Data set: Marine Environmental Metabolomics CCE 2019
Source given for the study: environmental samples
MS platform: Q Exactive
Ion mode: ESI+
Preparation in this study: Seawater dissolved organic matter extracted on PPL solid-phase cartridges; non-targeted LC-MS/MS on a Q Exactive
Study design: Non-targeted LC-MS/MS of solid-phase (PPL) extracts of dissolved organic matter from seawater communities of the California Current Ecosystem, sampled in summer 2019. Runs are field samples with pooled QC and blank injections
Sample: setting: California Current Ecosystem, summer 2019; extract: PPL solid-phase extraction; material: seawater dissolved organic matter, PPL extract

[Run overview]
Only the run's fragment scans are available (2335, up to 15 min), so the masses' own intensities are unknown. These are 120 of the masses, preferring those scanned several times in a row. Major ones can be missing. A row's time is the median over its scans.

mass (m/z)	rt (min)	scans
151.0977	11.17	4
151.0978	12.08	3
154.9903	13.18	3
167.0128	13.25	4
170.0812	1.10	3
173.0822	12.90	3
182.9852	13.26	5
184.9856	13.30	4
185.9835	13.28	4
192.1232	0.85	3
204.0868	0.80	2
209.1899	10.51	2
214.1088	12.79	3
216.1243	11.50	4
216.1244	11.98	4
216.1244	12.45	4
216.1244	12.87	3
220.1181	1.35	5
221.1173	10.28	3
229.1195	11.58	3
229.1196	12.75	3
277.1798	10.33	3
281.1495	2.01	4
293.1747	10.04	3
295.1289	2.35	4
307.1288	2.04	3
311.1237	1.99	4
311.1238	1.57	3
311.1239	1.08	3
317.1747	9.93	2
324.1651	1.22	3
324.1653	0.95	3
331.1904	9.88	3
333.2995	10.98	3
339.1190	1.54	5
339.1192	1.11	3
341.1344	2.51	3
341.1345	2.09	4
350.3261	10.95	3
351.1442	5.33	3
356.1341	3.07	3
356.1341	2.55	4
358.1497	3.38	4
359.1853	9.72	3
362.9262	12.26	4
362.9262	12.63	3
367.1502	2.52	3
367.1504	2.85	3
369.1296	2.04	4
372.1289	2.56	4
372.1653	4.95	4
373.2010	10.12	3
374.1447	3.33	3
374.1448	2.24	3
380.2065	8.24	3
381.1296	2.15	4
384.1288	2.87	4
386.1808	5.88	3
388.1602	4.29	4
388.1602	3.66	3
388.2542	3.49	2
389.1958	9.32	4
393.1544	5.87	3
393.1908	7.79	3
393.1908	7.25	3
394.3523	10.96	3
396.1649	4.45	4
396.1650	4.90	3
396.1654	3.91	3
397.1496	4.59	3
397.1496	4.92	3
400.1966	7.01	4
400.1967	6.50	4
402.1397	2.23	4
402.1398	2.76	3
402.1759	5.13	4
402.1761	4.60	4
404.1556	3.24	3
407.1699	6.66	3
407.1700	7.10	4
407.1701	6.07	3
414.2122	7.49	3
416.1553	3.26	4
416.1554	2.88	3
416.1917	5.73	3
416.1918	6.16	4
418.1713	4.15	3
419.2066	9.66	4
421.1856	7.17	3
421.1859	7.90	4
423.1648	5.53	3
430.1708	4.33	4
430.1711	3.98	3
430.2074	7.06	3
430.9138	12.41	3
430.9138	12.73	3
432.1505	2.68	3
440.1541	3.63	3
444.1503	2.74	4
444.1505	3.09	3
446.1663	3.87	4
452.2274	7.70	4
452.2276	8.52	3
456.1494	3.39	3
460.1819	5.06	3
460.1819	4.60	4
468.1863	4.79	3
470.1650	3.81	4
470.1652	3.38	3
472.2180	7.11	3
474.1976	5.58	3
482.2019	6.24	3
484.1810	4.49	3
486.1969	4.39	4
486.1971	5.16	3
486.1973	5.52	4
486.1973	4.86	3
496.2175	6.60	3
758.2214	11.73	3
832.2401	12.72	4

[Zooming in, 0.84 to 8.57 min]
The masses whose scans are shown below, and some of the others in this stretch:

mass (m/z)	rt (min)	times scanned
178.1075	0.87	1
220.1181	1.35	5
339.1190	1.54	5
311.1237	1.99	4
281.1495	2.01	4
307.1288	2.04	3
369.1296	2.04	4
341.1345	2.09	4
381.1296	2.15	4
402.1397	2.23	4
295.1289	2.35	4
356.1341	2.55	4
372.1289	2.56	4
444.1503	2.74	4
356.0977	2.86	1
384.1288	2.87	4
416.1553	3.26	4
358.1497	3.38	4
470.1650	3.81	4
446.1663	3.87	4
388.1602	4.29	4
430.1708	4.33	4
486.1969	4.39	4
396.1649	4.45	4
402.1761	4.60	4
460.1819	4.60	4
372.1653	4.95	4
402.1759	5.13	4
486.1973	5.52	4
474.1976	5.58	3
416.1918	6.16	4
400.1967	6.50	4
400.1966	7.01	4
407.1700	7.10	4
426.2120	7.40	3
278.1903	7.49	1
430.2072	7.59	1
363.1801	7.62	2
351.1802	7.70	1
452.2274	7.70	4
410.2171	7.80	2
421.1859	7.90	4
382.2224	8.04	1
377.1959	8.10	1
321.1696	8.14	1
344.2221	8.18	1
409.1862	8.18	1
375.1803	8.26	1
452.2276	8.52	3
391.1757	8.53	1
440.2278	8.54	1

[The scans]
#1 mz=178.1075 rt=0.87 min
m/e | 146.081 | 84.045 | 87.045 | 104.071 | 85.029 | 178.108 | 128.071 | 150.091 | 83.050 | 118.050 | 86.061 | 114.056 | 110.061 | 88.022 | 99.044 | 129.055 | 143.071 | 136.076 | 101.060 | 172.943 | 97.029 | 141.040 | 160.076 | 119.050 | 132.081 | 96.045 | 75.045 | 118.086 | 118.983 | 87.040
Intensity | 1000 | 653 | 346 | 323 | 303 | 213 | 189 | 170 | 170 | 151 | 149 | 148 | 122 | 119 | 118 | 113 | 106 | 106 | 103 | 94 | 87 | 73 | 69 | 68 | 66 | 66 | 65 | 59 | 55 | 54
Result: Ion C7H16NO4+, likely [M+H]+ of C7H15NO4; structure open. Estimated probability 0.89. Class: Organooxygen compounds.
Peak formulas, by exact mass: 178.108: C7H16NO4+ precursor; 146.081: C6H12NO3+ (CH4O lost); 143.071: C7H11O3+ (H2O + NH3 lost); 129.055: C6H9O3+; 128.071: C6H10NO2+; 118.086: C5H12NO2+ (C2H4O2 lost); 118.050: C4H8NO3+ (C3H8O lost); 114.056: C5H8NO2+; 110.061: C6H8NO+; 104.071: C4H10NO2+ (C3H6O2 lost); 101.060: C5H9O2+ (C2H7NO2 lost); 99.044: C5H7O2+; 97.029: C5H5O2+; 96.045: C5H6NO+; 87.045: C4H7O2+ (C3H9NO2 lost); 86.061: C4H8NO+ (C3H8O3 lost); 85.029: C4H5O2+; 84.045: C4H6NO+; 83.050: C5H7O+; 75.045: C3H7O2+

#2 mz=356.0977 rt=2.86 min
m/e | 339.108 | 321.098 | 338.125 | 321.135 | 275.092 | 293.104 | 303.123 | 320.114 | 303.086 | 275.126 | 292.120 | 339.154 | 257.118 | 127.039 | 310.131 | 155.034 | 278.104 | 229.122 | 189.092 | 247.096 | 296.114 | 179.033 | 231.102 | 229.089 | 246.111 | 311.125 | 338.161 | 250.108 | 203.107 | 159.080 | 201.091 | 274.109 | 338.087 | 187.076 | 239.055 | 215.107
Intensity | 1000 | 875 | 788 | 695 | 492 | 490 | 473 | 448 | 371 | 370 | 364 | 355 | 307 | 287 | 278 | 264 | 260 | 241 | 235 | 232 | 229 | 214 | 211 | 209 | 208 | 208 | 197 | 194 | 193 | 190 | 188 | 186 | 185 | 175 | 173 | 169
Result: Low-mass fragments fit 127.039 C6H7O3+.

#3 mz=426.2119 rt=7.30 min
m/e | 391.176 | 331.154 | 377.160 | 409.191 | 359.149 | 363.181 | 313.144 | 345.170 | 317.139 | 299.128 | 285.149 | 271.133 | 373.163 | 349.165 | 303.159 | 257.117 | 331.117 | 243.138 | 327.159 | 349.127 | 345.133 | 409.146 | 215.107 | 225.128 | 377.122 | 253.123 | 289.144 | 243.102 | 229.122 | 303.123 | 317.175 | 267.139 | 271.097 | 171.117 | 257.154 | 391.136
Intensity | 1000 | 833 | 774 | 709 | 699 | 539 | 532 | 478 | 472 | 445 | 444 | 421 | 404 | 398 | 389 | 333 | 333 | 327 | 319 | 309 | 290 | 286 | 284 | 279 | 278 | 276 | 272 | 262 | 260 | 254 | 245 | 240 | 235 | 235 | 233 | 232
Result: Ion C21H32NO8+, likely [M+NH4]+ of C21H28O8; structure open. Estimated probability 0.98.
Peak formulas, by exact mass: 391.176: C21H27O7+ (H2O + NH3 lost); 377.160: C20H25O7+; 363.181: C20H27O6+ (CH5NO2 lost); 359.149: C20H23O6+; 349.165: C19H25O6+ (C2H7NO2 lost); 345.170: C20H25O5+; 331.154: C19H23O5+; 327.159: C20H23O4+; 317.175: C19H25O4+; 317.139: C18H21O5+; 313.144: C19H21O4+; 303.159: C18H23O4+; 299.128: C18H19O4+; 289.144: C17H21O4+; 285.149: C18H21O3+; 267.139: C18H19O2+; 257.154: C17H21O2+; 243.138: C16H19O2+; 229.122: C15H17O2+; 225.128: C16H17O+; 215.107: C14H15O2+; 171.117: C13H15+

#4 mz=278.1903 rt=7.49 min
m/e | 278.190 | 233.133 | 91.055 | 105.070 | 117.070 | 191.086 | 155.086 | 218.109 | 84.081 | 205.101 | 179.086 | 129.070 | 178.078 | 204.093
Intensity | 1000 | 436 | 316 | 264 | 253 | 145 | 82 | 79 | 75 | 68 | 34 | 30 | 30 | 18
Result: Level 2: Amitriptyline | C20H23N | [M+H]+ | CN(C)CCC=C1c2ccccc2CCc2ccccc21.
Peak formulas, by exact mass: 278.190: C20H24N+ precursor; 233.133: C18H17+ (C2H7N lost); 218.109: C17H14+•; 205.101: C16H13+ (C4H11N lost); 191.086: C15H11+ (C5H13N lost); 179.086: C14H11+ (C6H13N lost); 155.086: C12H11+; 129.070: C10H9+; 117.070: C9H9+; 105.070: C8H9+; 91.055: C7H7+ benzyl/tropylium; 84.081: C5H10N+

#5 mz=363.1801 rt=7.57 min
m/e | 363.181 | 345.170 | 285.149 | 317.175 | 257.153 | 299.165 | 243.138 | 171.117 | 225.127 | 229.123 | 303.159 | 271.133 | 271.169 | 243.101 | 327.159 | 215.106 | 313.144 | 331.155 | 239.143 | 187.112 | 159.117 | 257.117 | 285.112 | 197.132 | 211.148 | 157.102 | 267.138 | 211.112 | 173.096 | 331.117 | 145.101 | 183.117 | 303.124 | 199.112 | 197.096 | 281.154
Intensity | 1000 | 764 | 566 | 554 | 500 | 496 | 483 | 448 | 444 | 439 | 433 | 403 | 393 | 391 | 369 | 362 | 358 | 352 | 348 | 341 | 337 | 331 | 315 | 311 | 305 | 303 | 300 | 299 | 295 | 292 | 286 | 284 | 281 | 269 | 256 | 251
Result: Ion formula C20H27O6+; adduct and structure open. Estimated probability 1.00.
Peak formulas, by exact mass: 363.181: C20H27O6+ precursor; 345.170: C20H25O5+ (H2O lost); 331.155: C19H23O5+ (CH4O lost); 327.159: C20H23O4+ (2 H2O lost); 317.175: C19H25O4+ (CH2O2 lost); 313.144: C19H21O4+; 303.159: C18H23O4+ (C2H4O2 lost); 303.124: C17H19O5+ (C3H8O lost); 299.165: C19H23O3+ (CH2O2 + H2O lost); 285.149: C18H21O3+ (C2H6O3 lost); 285.112: C17H17O4+; 281.154: C19H21O2+; 271.133: C17H19O3+ (C3H8O3 lost); 267.138: C18H19O2+; 243.138: C16H19O2+; 239.143: C17H19O+; 229.123: C15H17O2+; 225.127: C16H17O+; 211.148: C16H19+; 211.112: C15H15O+; 199.112: C14H15O+; 197.132: C15H17+; 197.096: C14H13O+; 187.112: C13H15O+; 183.117: C14H15+; 173.096: C12H13O+; 171.117: C13H15+; 159.117: C12H15+; 157.102: C12H13+; 145.101: C11H13+

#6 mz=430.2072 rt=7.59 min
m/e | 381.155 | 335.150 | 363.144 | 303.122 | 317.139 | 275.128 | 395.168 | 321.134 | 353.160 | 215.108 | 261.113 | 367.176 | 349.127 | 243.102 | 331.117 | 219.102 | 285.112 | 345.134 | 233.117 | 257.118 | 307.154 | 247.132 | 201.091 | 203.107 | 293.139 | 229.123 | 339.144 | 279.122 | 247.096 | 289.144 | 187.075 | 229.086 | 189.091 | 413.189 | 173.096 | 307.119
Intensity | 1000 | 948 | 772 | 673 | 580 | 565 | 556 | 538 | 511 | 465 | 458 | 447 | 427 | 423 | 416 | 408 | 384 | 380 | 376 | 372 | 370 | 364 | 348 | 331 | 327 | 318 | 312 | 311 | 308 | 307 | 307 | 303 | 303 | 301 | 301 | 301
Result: Ion C20H32NO9+, likely [M+NH4]+ of C20H28O9; structure open. Estimated probability 0.98.
Peak formulas, by exact mass: 381.155: C19H25O8+; 367.176: C19H27O7+ (CH5NO2 lost); 353.160: C18H25O7+ (C2H7NO2 lost); 345.134: C19H21O6+; 339.144: C17H23O7+ (C3H9NO2 lost); 335.150: C18H23O6+; 321.134: C17H21O6+; 317.139: C18H21O5+; 307.154: C17H23O5+; 293.139: C16H21O5+; 289.144: C17H21O4+; 285.112: C17H17O4+; 233.117: C14H17O3+; 229.123: C15H17O2+; 219.102: C13H15O3+; 215.108: C14H15O2+; 203.107: C13H15O2+; 201.091: C13H13O2+; 189.091: C12H13O2+; 173.096: C12H13O+

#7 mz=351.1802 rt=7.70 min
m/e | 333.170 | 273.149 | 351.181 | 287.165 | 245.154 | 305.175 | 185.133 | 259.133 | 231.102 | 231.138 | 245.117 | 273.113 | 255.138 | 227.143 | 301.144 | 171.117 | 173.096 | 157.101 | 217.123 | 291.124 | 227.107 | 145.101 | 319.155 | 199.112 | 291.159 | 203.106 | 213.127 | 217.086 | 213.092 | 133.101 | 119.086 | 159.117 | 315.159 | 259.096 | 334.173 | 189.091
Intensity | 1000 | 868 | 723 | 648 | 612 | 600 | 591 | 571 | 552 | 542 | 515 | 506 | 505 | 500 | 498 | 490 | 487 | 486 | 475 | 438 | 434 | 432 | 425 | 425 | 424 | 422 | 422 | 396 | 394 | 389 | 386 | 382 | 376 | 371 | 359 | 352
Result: Ion formula C19H27O6+; adduct and structure open. Estimated probability 0.99.
Peak formulas, by exact mass: 351.181: C19H27O6+ precursor; 333.170: C19H25O5+ (H2O lost); 319.155: C18H23O5+ (CH4O lost); 315.159: C19H23O4+ (2 H2O lost); 305.175: C18H25O4+ (CH2O2 lost); 301.144: C18H21O4+; 291.159: C17H23O4+ (C2H4O2 lost); 291.124: C16H19O5+ (C3H8O lost); 287.165: C18H23O3+ (CH2O2 + H2O lost); 273.149: C17H21O3+ (C2H6O3 lost); 273.113: C16H17O4+; 259.133: C16H19O3+ (C3H8O3 lost); 245.154: C16H21O2+; 231.102: C14H15O3+; 227.143: C16H19O+; 217.123: C14H17O2+; 217.086: C13H13O3+; 203.106: C13H15O2+; 199.112: C14H15O+; 189.091: C12H13O2+; 185.133: C14H17+; 173.096: C12H13O+; 171.117: C13H15+; 159.117: C12H15+; 157.101: C12H13+; 145.101: C11H13+; 133.101: C10H13+; 119.086: C9H11+

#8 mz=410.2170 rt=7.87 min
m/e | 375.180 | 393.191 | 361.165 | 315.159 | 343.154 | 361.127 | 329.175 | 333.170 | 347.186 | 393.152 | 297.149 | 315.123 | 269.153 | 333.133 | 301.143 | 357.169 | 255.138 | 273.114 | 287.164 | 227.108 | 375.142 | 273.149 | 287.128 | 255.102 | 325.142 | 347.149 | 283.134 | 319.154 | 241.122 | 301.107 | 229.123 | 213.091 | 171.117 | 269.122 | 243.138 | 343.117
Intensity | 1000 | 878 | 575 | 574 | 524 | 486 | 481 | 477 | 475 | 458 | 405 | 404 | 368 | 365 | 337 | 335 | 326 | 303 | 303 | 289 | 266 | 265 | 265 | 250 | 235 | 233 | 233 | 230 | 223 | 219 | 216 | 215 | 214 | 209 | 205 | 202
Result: Ion C21H32NO7+, likely [M+NH4]+ of C21H28O7; structure open. Estimated probability 0.99.
Peak formulas, by exact mass: 393.191: C21H29O7+ (NH3 lost); 375.180: C21H27O6+ (H2O + NH3 lost); 361.165: C20H25O6+; 347.186: C20H27O5+ (CH5NO2 lost); 343.154: C20H23O5+; 333.170: C19H25O5+ (C2H7NO2 lost); 329.175: C20H25O4+; 315.159: C19H23O4+; 297.149: C19H21O3+; 287.164: C18H23O3+; 283.134: C18H19O3+; 273.149: C17H21O3+; 229.123: C15H17O2+; 171.117: C13H15+

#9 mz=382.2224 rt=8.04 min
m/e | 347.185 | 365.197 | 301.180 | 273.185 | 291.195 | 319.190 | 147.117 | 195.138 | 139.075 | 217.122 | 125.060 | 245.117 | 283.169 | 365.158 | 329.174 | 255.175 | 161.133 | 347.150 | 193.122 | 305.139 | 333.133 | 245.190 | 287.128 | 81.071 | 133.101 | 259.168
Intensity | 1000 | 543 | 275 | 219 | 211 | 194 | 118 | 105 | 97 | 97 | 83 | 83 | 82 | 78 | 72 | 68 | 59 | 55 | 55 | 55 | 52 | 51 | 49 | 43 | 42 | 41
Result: Ion C20H32NO6+, likely [M+NH4]+ of C20H28O6; structure open. Estimated probability 1.00.
Peak formulas, by exact mass: 365.197: C20H29O6+ (NH3 lost); 347.185: C20H27O5+ (H2O + NH3 lost); 305.139: C17H21O5+; 287.128: C17H19O4+; 283.169: C19H23O2+; 255.175: C18H23O+; 217.122: C14H17O2+; 195.138: C12H19O2+; 193.122: C12H17O2+; 161.133: C12H17+; 147.117: C11H15+; 139.075: C8H11O2+; 133.101: C10H13+; 125.060: C7H9O2+; 81.071: C6H9+

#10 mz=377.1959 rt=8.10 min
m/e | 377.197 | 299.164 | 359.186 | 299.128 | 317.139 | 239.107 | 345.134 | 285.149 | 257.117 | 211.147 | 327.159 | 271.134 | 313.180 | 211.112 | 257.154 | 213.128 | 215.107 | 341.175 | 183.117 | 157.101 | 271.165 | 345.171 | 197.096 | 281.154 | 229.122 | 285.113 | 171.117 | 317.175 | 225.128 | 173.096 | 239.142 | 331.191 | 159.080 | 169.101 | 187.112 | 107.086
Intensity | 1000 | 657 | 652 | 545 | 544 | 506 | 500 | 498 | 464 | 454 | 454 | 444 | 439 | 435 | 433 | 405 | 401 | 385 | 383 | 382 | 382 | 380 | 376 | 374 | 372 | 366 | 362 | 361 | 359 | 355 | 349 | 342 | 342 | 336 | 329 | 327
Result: Ion formula C21H29O6+; adduct and structure open. Estimated probability 1.00.
Peak formulas, by exact mass: 377.197: C21H29O6+ precursor; 359.186: C21H27O5+ (H2O lost); 345.171: C20H25O5+ (CH4O lost); 341.175: C21H25O4+ (2 H2O lost); 331.191: C20H27O4+ (CH2O2 lost); 327.159: C20H23O4+; 317.175: C19H25O4+ (C2H4O2 lost); 317.139: C18H21O5+ (C3H8O lost); 313.180: C20H25O3+ (CH2O2 + H2O lost); 299.164: C19H23O3+ (C2H6O3 lost); 299.128: C18H19O4+; 285.149: C18H21O3+ (C3H8O3 lost); 281.154: C19H21O2+; 271.134: C17H19O3+; 257.154: C17H21O2+; 257.117: C16H17O3+; 229.122: C15H17O2+; 225.128: C16H17O+; 215.107: C14H15O2+; 213.128: C15H17O+; 211.112: C15H15O+; 197.096: C14H13O+; 187.112: C13H15O+; 183.117: C14H15+; 173.096: C12H13O+; 171.117: C13H15+; 159.080: C11H11O+; 157.101: C12H13+; 107.086: C8H11+

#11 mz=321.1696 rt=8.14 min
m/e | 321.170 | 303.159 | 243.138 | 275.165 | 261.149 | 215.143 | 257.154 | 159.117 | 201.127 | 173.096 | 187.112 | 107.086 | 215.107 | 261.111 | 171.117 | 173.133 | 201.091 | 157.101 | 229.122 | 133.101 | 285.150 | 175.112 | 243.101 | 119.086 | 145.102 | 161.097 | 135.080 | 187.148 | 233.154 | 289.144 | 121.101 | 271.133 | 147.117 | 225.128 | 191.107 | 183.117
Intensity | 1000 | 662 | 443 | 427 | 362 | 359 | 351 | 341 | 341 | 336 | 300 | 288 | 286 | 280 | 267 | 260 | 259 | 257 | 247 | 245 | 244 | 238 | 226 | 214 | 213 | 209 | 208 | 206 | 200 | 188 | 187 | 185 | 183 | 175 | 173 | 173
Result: Ion C18H25O5+, likely [M+H]+ of C18H24O5; structure open. Estimated probability 0.84.
Peak formulas, by exact mass: 321.170: C18H25O5+ precursor; 303.159: C18H23O4+ (H2O lost); 289.144: C17H21O4+ (CH4O lost); 285.150: C18H21O3+ (2 H2O lost); 275.165: C17H23O3+ (CH2O2 lost); 271.133: C17H19O3+; 261.149: C16H21O3+ (C2H4O2 lost); 257.154: C17H21O2+ (CH2O2 + H2O lost); 243.138: C16H19O2+ (C2H6O3 lost); 243.101: C15H15O3+; 233.154: C15H21O2+ (C3H4O3 lost); 225.128: C16H17O+; 215.107: C14H15O2+; 201.127: C14H17O+; 201.091: C13H13O2+; 191.107: C12H15O2+; 187.112: C13H15O+; 183.117: C14H15+; 175.112: C12H15O+; 173.133: C13H17+; 173.096: C12H13O+; 171.117: C13H15+; 161.097: C11H13O+; 159.117: C12H15+; 157.101: C12H13+; 147.117: C11H15+; 145.102: C11H13+; 135.080: C9H11O+; 133.101: C10H13+; 121.101: C9H13+; 119.086: C9H11+; 107.086: C8H11+

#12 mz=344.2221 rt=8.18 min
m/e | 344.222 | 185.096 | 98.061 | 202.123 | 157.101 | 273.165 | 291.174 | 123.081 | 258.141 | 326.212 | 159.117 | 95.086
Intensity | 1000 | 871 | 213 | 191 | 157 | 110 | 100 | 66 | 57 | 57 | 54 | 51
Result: Ion formula C21H30NO3+; adduct and structure open. Estimated probability 1.00.
Peak formulas, by exact mass: 344.222: C21H30NO3+ precursor; 326.212: C21H28NO2+ (H2O lost); 273.165: C21H21+; 202.123: C13H16NO+; 185.096: C13H13O+; 159.117: C12H15+; 157.101: C12H13+; 123.081: C8H11O+; 98.061: C5H8NO+; 95.086: C7H11+

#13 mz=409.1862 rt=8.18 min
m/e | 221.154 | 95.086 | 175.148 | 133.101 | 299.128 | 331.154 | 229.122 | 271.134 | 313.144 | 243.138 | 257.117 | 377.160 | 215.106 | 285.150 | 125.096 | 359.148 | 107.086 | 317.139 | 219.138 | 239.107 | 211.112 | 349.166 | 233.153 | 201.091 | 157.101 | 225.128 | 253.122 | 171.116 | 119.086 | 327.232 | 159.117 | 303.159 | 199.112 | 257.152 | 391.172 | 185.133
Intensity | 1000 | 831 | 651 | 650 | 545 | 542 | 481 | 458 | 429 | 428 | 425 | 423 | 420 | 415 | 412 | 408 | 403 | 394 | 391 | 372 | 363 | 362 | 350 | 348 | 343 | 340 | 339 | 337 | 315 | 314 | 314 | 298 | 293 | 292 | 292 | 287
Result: Ion C21H29O8+, likely [M+H]+ of C21H28O8; structure open. Estimated probability 0.93.
Peak formulas, by exact mass: 377.160: C20H25O7+ (CH4O lost); 349.166: C19H25O6+ (C2H4O2 lost); 331.154: C19H23O5+ (C2H6O3 lost); 317.139: C18H21O5+ (C3H8O3 lost); 313.144: C19H21O4+; 299.128: C18H19O4+; 285.150: C18H21O3+; 271.134: C17H19O3+; 257.117: C16H17O3+; 243.138: C16H19O2+; 229.122: C15H17O2+; 225.128: C16H17O+; 221.154: C14H21O2+; 219.138: C14H19O2+; 215.106: C14H15O2+; 211.112: C15H15O+; 201.091: C13H13O2+; 199.112: C14H15O+; 185.133: C14H17+; 175.148: C13H19+; 159.117: C12H15+; 157.101: C12H13+; 133.101: C10H13+; 125.096: C8H13O+; 119.086: C9H11+; 107.086: C8H11+; 95.086: C7H11+

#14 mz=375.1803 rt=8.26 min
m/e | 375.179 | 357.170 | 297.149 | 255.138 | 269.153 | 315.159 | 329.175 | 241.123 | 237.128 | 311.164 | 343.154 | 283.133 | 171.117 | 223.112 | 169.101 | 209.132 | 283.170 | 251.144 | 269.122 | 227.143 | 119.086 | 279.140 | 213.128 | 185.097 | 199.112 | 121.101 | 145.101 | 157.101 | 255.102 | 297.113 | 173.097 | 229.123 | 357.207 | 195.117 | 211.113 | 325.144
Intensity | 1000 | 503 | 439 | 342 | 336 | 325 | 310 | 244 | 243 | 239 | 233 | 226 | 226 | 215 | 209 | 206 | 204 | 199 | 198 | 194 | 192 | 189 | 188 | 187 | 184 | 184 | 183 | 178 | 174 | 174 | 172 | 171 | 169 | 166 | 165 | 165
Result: Ion formula C21H27O6+; adduct and structure open. Estimated probability 1.00.
Peak formulas, by exact mass: 375.179: C21H27O6+ precursor; 357.170: C21H25O5+ (H2O lost); 343.154: C20H23O5+ (CH4O lost); 329.175: C20H25O4+ (CH2O2 lost); 325.144: C20H21O4+; 311.164: C20H23O3+ (CH2O2 + H2O lost); 297.149: C19H21O3+ (C2H6O3 lost); 297.113: C18H17O4+; 283.170: C19H23O2+ (C2H4O4 lost); 283.133: C18H19O3+ (C3H8O3 lost); 255.138: C17H19O2+; 255.102: C16H15O3+; 251.144: C18H19O+; 241.123: C16H17O2+; 237.128: C17H17O+; 229.123: C15H17O2+; 227.143: C16H19O+; 223.112: C16H15O+; 213.128: C15H17O+; 211.113: C15H15O+; 209.132: C16H17+; 199.112: C14H15O+; 195.117: C15H15+; 185.097: C13H13O+; 173.097: C12H13O+; 171.117: C13H15+; 169.101: C13H13+; 157.101: C12H13+; 145.101: C11H13+; 121.101: C9H13+; 119.086: C9H11+

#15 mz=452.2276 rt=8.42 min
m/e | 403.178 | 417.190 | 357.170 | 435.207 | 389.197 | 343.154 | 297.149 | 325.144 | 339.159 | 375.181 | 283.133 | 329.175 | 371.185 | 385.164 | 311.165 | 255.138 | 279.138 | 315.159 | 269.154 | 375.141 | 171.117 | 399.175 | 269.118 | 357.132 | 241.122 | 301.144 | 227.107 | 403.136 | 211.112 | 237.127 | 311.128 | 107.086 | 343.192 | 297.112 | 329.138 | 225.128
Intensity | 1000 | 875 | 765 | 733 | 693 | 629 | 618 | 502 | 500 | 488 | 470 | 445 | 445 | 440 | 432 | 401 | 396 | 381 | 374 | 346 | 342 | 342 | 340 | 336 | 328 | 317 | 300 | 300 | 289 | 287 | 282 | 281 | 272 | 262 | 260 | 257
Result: Ion C23H34NO8+, likely [M+NH4]+ of C23H30O8; structure open. Estimated probability 0.98.
Peak formulas, by exact mass: 389.197: C22H29O6+ (CH5NO2 lost); 375.181: C21H27O6+ (C2H7NO2 lost); 371.185: C22H27O5+; 357.170: C21H25O5+; 343.192: C21H27O4+; 343.154: C20H23O5+; 339.159: C21H23O4+; 325.144: C20H21O4+; 311.165: C20H23O3+; 301.144: C18H21O4+; 269.154: C18H21O2+; 255.138: C17H19O2+; 241.122: C16H17O2+; 237.127: C17H17O+; 227.107: C15H15O2+; 225.128: C16H17O+; 211.112: C15H15O+; 171.117: C13H15+; 107.086: C8H11+

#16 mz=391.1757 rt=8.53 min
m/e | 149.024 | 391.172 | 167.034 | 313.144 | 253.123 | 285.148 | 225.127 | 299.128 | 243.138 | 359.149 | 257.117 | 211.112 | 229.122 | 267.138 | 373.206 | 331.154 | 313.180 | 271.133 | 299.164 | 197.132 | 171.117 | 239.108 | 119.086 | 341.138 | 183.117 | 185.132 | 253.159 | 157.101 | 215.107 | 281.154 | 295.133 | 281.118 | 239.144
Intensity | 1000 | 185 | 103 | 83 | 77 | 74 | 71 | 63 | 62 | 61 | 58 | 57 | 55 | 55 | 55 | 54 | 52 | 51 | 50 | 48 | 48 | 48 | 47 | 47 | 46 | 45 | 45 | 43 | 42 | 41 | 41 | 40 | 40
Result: Ion C21H27O7+, likely [M+H]+ of C21H26O7; structure open. Estimated probability 0.79.
Peak formulas, by exact mass: 391.172: C21H27O7+ precursor; 359.149: C20H23O6+ (CH4O lost); 341.138: C20H21O5+; 331.154: C19H23O5+ (C2H4O2 lost); 313.180: C20H25O3+ (CH2O4 lost); 313.144: C19H21O4+ (C2H6O3 lost); 299.128: C18H19O4+ (C3H8O3 lost); 281.154: C19H21O2+; 281.118: C18H17O3+; 271.133: C17H19O3+; 267.138: C18H19O2+; 257.117: C16H17O3+; 253.159: C18H21O+; 253.123: C17H17O2+; 243.138: C16H19O2+; 239.144: C17H19O+; 239.108: C16H15O2+; 229.122: C15H17O2+; 225.127: C16H17O+; 215.107: C14H15O2+; 211.112: C15H15O+; 197.132: C15H17+; 185.132: C14H17+; 183.117: C14H15+; 171.117: C13H15+; 167.034: C8H7O4+; 157.101: C12H13+; 149.024: C8H5O3+; 119.086: C9H11+

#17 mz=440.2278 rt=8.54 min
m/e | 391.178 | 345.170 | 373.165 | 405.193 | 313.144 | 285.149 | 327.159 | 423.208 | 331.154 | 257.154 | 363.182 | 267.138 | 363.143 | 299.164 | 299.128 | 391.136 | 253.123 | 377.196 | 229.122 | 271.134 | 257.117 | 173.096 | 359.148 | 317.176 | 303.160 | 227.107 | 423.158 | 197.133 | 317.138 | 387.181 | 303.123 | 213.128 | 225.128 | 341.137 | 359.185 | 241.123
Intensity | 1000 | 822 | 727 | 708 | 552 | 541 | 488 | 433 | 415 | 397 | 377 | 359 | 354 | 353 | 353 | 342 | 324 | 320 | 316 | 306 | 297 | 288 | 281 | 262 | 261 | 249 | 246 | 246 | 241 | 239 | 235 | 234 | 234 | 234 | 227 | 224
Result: Ion C22H34NO8+, likely [M+NH4]+ of C22H30O8; structure open. Estimated probability 0.98.
Peak formulas, by exact mass: 405.193: C22H29O7+ (H2O + NH3 lost); 387.181: C22H27O6+ (2 H2O + NH3 lost); 373.165: C21H25O6+; 363.182: C20H27O6+ (C2H7NO2 lost); 359.185: C21H27O5+; 345.170: C20H25O5+; 331.154: C19H23O5+; 327.159: C20H23O4+; 317.176: C19H25O4+; 313.144: C19H21O4+; 303.160: C18H23O4+; 299.164: C19H23O3+; 257.154: C17H21O2+; 241.123: C16H17O2+; 229.122: C15H17O2+; 227.107: C15H15O2+; 225.128: C16H17O+; 213.128: C15H17O+; 197.133: C15H17+; 173.096: C12H13O+

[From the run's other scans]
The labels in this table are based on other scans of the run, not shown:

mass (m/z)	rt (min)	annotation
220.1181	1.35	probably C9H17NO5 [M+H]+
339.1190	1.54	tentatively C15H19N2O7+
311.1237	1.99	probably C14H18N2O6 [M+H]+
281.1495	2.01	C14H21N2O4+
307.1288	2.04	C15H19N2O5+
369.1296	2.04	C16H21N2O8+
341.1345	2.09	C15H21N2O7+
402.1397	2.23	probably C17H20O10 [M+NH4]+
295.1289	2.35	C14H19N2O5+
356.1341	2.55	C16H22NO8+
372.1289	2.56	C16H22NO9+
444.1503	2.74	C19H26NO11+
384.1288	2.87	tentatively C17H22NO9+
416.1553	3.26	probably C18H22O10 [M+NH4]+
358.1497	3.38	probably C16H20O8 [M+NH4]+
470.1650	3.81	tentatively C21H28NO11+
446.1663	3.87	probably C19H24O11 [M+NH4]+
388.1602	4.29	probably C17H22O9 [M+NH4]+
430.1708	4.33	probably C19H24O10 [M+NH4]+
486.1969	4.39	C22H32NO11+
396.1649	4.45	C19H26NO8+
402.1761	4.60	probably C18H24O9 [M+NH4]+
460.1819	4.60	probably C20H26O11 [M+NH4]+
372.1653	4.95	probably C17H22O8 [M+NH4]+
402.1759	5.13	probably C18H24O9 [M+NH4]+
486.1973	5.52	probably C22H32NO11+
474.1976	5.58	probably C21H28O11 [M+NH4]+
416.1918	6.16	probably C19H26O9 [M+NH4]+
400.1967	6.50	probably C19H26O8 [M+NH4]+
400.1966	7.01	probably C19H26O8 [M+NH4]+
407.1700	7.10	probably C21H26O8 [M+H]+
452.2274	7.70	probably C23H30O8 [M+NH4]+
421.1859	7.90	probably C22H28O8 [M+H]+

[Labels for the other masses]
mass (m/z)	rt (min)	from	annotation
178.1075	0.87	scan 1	probably C7H15NO4 [M+H]+
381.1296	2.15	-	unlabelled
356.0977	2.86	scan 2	unlabelled
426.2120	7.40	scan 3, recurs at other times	probably C21H28O8 [M+NH4]+ (perhaps background, or a peak's tail)
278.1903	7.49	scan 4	putatively Amitriptyline, C20H23N [M+H]+
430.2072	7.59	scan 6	probably C20H28O9 [M+NH4]+
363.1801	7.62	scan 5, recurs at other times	C20H27O6+ (perhaps background, or a peak's tail)
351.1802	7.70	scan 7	C19H27O6+
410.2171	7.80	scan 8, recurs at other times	probably C21H28O7 [M+NH4]+ (perhaps background, or a peak's tail)
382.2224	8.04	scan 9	probably C20H28O6 [M+NH4]+
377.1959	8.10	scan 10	C21H29O6+
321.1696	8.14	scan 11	probably C18H24O5 [M+H]+
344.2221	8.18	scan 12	C21H30NO3+
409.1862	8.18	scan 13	probably C21H28O8 [M+H]+
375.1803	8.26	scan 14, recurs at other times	C21H27O6+ (perhaps background, or a peak's tail)
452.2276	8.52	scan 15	probably C23H30O8 [M+NH4]+
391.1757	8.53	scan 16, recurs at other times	probably C21H26O7 [M+H]+ (perhaps background, or a peak's tail)
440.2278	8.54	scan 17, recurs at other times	probably C22H30O8 [M+NH4]+ (perhaps background, or a peak's tail)